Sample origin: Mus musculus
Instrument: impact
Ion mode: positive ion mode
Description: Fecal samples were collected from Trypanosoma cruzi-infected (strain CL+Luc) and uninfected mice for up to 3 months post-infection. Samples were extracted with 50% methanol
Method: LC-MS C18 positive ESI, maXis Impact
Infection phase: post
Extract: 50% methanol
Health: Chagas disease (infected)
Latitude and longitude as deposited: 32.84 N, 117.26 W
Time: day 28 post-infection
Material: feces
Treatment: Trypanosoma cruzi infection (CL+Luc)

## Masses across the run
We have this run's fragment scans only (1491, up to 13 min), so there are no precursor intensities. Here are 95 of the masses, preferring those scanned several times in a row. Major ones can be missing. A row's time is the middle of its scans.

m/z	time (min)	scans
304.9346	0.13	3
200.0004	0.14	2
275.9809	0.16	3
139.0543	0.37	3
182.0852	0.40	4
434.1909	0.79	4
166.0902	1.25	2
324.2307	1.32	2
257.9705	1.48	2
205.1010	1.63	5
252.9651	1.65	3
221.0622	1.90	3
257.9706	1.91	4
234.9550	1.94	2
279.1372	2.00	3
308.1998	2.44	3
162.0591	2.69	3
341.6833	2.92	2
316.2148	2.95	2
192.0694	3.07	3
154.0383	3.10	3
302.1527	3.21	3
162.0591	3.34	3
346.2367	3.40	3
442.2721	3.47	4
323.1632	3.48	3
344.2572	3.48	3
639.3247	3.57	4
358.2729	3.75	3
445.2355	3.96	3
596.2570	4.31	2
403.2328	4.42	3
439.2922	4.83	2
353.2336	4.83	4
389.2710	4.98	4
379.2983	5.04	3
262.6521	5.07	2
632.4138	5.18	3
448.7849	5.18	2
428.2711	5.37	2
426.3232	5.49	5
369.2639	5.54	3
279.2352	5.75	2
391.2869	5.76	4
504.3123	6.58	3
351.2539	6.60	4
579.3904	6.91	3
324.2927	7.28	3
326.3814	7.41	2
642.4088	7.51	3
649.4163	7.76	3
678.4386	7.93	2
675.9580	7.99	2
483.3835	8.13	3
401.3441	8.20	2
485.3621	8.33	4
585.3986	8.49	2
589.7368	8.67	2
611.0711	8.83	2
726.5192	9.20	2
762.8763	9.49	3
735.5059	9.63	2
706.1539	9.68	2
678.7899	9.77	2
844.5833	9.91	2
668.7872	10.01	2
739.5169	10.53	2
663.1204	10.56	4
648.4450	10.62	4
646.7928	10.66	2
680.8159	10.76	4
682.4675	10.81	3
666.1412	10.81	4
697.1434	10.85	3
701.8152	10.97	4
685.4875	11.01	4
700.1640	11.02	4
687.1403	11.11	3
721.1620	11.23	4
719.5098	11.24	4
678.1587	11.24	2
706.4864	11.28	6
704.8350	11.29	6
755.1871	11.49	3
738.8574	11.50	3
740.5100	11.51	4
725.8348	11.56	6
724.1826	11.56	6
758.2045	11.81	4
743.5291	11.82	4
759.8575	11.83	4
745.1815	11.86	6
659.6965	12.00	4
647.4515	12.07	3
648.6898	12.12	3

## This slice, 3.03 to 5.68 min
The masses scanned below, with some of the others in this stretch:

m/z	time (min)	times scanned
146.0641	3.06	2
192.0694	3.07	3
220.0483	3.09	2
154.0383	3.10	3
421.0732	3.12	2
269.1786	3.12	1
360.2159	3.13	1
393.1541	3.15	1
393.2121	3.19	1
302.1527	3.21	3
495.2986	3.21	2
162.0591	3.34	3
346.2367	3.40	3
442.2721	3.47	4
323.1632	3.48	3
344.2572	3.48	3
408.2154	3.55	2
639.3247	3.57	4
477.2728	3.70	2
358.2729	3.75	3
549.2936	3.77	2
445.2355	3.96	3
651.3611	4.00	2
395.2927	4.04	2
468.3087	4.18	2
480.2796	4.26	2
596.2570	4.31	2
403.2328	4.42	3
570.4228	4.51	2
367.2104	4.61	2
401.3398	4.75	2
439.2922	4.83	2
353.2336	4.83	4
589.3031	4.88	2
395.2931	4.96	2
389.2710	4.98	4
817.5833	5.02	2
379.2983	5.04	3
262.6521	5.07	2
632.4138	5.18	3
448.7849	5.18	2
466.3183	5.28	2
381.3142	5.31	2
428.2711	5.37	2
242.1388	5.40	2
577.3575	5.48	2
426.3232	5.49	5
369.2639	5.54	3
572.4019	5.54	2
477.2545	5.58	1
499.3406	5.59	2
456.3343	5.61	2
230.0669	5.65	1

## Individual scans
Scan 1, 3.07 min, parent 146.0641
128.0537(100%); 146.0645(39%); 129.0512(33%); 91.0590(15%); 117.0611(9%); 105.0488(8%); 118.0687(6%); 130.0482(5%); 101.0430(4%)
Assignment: Likely formula C6H11NOS ([M+H]+, ion C6H12NOS+). A better scan would help confirm this. Confidence 0.82.
Peaks: 91.0590: C4H11S+ (C2HNO lost) | 101.0430: C5H9S+ (CH3NO lost) | 118.0687: C5H12NS+ (CO lost) | 128.0537: C6H10NS+ (H2O lost) | 146.0645: C6H12NOS+ precursor

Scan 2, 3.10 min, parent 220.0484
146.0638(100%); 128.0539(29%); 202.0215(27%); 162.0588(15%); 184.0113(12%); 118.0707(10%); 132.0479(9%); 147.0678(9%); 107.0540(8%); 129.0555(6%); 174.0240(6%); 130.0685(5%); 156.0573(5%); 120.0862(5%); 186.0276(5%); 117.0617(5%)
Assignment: Candidate ion formulas, none certain: C8H14NO2S2+, score 0.37. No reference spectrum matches.

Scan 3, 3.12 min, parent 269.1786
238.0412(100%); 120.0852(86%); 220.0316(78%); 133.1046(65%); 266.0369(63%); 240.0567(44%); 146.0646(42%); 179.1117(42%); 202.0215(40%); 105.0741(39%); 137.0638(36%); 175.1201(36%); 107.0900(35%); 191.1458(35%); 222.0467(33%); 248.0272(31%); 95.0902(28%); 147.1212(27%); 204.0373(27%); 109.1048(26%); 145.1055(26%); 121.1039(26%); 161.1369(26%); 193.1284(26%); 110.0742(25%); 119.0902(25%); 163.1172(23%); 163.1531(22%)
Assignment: Tentative composition C15H25O4+. A better scan would help confirm this. Some main peaks are unassigned, so the spectrum may be mixed.

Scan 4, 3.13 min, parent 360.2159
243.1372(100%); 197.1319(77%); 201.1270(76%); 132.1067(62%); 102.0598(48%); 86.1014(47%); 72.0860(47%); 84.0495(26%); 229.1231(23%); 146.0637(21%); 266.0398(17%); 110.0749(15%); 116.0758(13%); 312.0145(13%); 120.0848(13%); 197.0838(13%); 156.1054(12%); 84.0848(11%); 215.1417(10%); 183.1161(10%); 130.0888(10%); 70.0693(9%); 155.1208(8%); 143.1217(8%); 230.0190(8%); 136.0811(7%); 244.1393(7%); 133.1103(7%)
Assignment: Likely formula C16H29N3O6 ([M+H]+, ion C16H30N3O6+). Some main peaks are unassigned, so the spectrum may be mixed.

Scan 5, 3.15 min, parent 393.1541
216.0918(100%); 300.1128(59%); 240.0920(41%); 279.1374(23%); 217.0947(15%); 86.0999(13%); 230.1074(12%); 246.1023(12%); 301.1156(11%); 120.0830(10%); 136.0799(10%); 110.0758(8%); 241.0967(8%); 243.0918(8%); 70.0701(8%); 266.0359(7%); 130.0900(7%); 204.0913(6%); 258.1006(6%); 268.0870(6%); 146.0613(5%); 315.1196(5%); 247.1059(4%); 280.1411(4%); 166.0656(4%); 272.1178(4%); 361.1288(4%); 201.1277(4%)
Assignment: [M+H]+ of C16H20N6O6; best candidate, uncertain: COC(=O)NC(C(=O)OC)C(O)Cc1c(C)nc2n(C)c3nc[nH]c3c(=O)n12. Confidence 0.53.
Possible structures for C16H20N6O6 [M+H]+ (probability): COC(=O)NC(C(=O)OC)C(O)Cc1c(C)nc2n(C)c3nc[nH]c3c(=O)n12 0.53 | not listed 0.47
Peaks: 120.0830: C8H10N+ | 146.0613: C9H8NO+ | 166.0656: C12H8N+ | 230.1074: C11H12N5O+ | 240.0920: C12H10N5O+ | 243.0918: C12H11N4O2+ | 246.1023: C11H12N5O2+ | 268.0870: C13H10N5O2+ | 300.1128: C14H14N5O3+ (C2H7NO3 lost) | 361.1288: C15H17N6O5+ (CH4O lost)

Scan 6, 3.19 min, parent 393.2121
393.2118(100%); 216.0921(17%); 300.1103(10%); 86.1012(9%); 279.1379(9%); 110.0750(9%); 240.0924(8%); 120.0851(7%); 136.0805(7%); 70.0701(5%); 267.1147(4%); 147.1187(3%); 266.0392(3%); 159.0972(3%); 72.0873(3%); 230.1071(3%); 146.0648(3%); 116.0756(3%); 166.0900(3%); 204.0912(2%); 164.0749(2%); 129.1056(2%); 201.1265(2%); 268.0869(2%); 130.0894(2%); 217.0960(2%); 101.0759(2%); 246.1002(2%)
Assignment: Tentative composition C19H29N4O5+. This ion alone may not settle the call. Confidence 0.64.
Peaks: 147.1187: C11H15+ | 267.1147: C16H15N2O2+ | 393.2118: C19H29N4O5+ precursor

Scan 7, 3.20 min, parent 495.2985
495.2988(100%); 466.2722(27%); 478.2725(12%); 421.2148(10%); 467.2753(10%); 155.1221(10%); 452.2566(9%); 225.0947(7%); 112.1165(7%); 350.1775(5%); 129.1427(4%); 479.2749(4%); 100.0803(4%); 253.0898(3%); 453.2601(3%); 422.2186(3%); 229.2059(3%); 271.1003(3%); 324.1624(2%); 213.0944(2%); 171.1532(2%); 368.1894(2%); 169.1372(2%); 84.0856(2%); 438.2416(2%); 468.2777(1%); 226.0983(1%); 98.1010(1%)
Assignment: Likely formula C28H38N4O4 ([M+H]+, ion C28H39N4O4+). Confidence 0.77.
Possible structures for C28H38N4O4 [M+H]+ (probability): O=C1CC2NCCCNCCCCN(CCCN1)C(=O)CCc1ccc(O)c(c1)Oc1ccc2cc1 (in silico) 0.17 | not listed 0.83
Peaks: 213.0944: C14H13O2+ | 225.0947: C15H13O2+ | 229.2059: C11H25N4O+ | 324.1624: C20H22NO3+ | 350.1775: C22H24NO3+ | 368.1894: C22H26NO4+ | 421.2148: C25H29N2O4+ (C3H10N2 lost) | 438.2416: C25H32N3O4+ (C3H7N lost) | 452.2566: C26H34N3O4+ (C2H5N lost) | 466.2722: C27H36N3O4+ (CH3N lost) | 478.2725: C28H36N3O4+ (NH3 lost) | 495.2988: C28H39N4O4+ precursor

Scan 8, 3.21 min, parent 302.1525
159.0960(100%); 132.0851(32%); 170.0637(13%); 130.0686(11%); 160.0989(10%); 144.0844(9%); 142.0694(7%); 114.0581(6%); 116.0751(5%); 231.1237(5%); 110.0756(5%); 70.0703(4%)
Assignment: Tentative composition C16H20N3O3+. A better scan would help confirm this. Some main peaks are unassigned, so the spectrum may be mixed.

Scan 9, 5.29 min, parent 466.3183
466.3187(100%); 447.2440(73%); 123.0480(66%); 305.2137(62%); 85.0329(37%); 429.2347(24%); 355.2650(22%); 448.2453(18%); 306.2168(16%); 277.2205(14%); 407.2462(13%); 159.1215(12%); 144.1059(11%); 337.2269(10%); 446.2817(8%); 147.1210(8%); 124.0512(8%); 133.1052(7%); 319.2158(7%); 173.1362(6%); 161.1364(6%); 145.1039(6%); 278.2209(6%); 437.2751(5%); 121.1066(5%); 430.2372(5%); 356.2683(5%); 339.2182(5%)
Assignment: Likely formula C26H43NO6 ([M+H]+, ion C26H44NO6+).

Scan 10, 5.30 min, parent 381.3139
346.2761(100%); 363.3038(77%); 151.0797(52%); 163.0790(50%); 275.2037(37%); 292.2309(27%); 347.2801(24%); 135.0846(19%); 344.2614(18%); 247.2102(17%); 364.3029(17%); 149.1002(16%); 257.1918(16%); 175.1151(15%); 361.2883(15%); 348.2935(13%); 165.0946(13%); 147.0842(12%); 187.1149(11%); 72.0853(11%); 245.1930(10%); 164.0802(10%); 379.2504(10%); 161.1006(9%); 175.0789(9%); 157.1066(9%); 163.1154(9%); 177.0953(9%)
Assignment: Tentative composition C22H41N2O3+. A better scan would help confirm this. Some main peaks are unassigned, so the spectrum may be mixed.

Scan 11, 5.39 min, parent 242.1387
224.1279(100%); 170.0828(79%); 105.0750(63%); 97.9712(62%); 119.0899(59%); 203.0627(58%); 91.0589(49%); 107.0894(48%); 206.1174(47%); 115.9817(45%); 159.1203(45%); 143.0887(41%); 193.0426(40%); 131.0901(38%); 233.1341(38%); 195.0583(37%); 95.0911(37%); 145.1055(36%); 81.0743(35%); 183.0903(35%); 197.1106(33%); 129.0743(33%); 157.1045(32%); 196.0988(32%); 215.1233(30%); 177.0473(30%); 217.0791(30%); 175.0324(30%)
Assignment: Tentative composition C12H20NO4+. A better scan would help confirm this. Some main peaks are unassigned, so the spectrum may be mixed.

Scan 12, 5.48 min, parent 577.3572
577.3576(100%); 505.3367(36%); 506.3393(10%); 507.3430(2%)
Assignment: Likely formula C27H54O11 ([M+Na]+, ion C27H54NaO11+). Confidence 0.89. Likely class: Organooxygen compounds. This ion alone may not settle the call.

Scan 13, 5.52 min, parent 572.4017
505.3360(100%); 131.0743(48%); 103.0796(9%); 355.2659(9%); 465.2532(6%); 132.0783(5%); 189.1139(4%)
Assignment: Appears at about the same time as scan 12, and together they fit one molecule, C27H54O11, as [M+Na]+ there and [M+NH4]+ here. The ion is then C27H58NO11+.
Peaks: 189.1139: C9H17O4+ | 505.3360: C26H49O9+

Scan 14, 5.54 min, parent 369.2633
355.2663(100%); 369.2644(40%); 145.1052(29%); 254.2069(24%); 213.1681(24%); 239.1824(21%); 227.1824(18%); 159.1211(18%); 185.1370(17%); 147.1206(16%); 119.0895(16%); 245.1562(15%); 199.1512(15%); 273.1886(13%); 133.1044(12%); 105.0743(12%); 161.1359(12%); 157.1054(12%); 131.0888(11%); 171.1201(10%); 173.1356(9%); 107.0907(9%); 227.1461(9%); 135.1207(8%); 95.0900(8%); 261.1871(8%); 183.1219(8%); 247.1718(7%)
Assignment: Tentative composition C21H37O5+. This ion alone may not settle the call. Some main peaks are unassigned, so the spectrum may be mixed.

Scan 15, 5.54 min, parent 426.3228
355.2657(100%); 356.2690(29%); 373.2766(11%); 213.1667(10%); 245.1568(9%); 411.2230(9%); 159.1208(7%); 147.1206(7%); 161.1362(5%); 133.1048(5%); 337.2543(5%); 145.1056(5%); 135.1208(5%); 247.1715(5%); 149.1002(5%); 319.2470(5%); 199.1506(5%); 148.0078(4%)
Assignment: Likely cholic acid, CC(CCC(=O)O)C1CCC2C3C(O)CC4CC(O)CCC4(C)C3CC(O)C12C or a close isomer (C24H40O5, [M+NH4]+). A better scan would help confirm this. Confidence 0.72.
Possible structures for C24H40O5 [M+NH4]+ (probability): cholic acid, CC(CCC(=O)O)C1CCC2C3C(O)CC4CC(O)CCC4(C)C3CC(O)C12C 0.10 | 1,3,12-Trihydroxycholan-24-oic acid, CC(CCC(=O)O)C1CCC2C3CCC4CC(O)CC(O)C4(C)C3CC(O)C12C 0.05 | CC(CCC(=O)O)C1CC(O)C2C3CCC4CC(O)CCC4(C)C3C(O)CC12C 0.03 | not listed 0.82
Peaks: 199.1506: C15H19+ | 213.1667: C16H21+ | 319.2470: C17H35O5+ | 337.2543: C24H33O+ | 355.2657: C24H35O2+ | 373.2766: C24H37O3+ (2 H2O + NH3 lost)

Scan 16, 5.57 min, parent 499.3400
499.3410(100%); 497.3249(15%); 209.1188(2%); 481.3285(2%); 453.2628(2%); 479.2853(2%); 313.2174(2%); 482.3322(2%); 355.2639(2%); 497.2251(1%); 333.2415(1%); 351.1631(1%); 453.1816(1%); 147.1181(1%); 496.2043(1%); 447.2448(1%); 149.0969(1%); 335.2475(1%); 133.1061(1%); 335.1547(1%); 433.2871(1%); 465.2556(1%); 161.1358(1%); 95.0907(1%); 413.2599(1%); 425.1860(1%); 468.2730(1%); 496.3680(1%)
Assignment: Tentative composition C29H48NaO5+. A better scan would help confirm this.

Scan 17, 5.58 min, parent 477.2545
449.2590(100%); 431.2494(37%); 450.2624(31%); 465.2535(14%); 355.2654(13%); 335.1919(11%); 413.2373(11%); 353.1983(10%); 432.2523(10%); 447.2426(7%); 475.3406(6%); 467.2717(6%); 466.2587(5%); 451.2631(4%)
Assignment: Neutral losses: CO to 449.2590, CH2O2 to 431.2494, CH2O2 + H2O to 413.2373. No confident formula. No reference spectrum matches.

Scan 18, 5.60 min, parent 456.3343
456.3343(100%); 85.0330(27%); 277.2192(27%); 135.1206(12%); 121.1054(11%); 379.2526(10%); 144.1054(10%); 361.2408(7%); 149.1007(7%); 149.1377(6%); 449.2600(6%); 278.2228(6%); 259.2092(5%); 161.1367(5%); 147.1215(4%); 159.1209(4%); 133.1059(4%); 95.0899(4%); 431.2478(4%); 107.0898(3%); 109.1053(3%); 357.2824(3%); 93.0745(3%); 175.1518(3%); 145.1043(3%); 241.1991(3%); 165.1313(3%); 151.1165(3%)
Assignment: Tentative composition C25H46NO6+.

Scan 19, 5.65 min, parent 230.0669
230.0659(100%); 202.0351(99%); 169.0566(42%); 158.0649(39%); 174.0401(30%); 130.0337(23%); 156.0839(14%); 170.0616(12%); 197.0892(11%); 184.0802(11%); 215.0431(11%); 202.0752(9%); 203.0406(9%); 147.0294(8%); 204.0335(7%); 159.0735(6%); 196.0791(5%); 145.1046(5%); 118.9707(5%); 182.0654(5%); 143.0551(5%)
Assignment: Tentative composition C13H12NOS+. A better scan would help confirm this. Confidence 0.86.
Peaks: 130.0337: C5H8NOS+ | 174.0401: C10H8NS+ (C3H4O lost) | 196.0791: C13H10NO+ (H2S lost) | 202.0351: C11H8NOS+ (C2H4 lost) | 230.0659: C13H12NOS+ precursor

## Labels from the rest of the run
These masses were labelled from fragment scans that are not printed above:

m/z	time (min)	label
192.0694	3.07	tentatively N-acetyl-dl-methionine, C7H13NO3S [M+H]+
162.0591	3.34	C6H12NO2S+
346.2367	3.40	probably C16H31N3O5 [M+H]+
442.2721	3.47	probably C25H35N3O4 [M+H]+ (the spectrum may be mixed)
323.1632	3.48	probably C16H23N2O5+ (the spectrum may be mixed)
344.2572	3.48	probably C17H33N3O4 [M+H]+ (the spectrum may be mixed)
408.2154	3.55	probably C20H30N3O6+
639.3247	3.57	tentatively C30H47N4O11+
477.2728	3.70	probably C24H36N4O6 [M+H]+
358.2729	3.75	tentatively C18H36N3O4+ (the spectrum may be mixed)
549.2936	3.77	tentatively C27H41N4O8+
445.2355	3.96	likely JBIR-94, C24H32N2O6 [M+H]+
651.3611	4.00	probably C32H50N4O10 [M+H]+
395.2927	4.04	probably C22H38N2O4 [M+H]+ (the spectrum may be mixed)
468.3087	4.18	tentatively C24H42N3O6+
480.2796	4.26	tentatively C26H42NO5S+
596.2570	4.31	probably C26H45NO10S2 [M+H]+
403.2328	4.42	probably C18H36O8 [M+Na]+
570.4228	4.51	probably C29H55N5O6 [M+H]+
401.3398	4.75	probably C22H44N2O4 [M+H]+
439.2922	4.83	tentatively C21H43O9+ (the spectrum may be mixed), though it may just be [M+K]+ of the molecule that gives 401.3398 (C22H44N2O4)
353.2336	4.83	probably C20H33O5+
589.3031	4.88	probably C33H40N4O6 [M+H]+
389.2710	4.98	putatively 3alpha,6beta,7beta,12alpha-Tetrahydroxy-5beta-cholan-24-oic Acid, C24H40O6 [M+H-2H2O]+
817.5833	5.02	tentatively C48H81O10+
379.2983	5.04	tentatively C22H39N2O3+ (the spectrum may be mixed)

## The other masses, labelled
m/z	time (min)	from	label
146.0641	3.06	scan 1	probably C6H11NOS [M+H]+
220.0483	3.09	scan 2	unknown
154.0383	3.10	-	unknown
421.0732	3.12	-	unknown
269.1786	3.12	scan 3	tentatively C15H25O4+ (the spectrum may be mixed)
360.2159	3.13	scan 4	probably C16H29N3O6 [M+H]+ (the spectrum may be mixed)
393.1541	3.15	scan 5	tentatively COC(=O)NC(C(=O)OC)C(O)Cc1c(C)nc2n(C)c3nc[nH]c3c(=O)n12, C16H20N6O6 [M+H]+
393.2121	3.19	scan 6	tentatively C19H29N4O5+
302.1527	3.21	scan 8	tentatively C16H20N3O3+ (the spectrum may be mixed)
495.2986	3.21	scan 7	probably C28H38N4O4 [M+H]+
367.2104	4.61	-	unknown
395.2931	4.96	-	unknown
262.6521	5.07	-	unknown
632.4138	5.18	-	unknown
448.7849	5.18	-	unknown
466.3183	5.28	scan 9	probably C26H43NO6 [M+H]+
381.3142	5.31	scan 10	tentatively C22H41N2O3+ (the spectrum may be mixed)
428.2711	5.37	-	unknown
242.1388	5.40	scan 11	tentatively C12H20NO4+ (the spectrum may be mixed)
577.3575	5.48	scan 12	probably C27H54O11 [M+Na]+
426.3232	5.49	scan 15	likely cholic acid or an isomer, C24H40O5 [M+NH4]+
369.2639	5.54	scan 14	tentatively C21H37O5+ (the spectrum may be mixed)
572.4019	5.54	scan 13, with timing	probably [M+NH4]+ of the molecule that gives 577.3575 (C27H54O11)
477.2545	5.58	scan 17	unknown
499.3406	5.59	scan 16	tentatively C29H48NaO5+
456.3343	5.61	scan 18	tentatively C25H46NO6+
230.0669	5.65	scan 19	tentatively C13H12NOS+

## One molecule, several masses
- At 5.48 min, 2 masses probably come from one molecule, C27H54O11: 577.3575 [M+Na]+ and 572.4019 [M+NH4]+.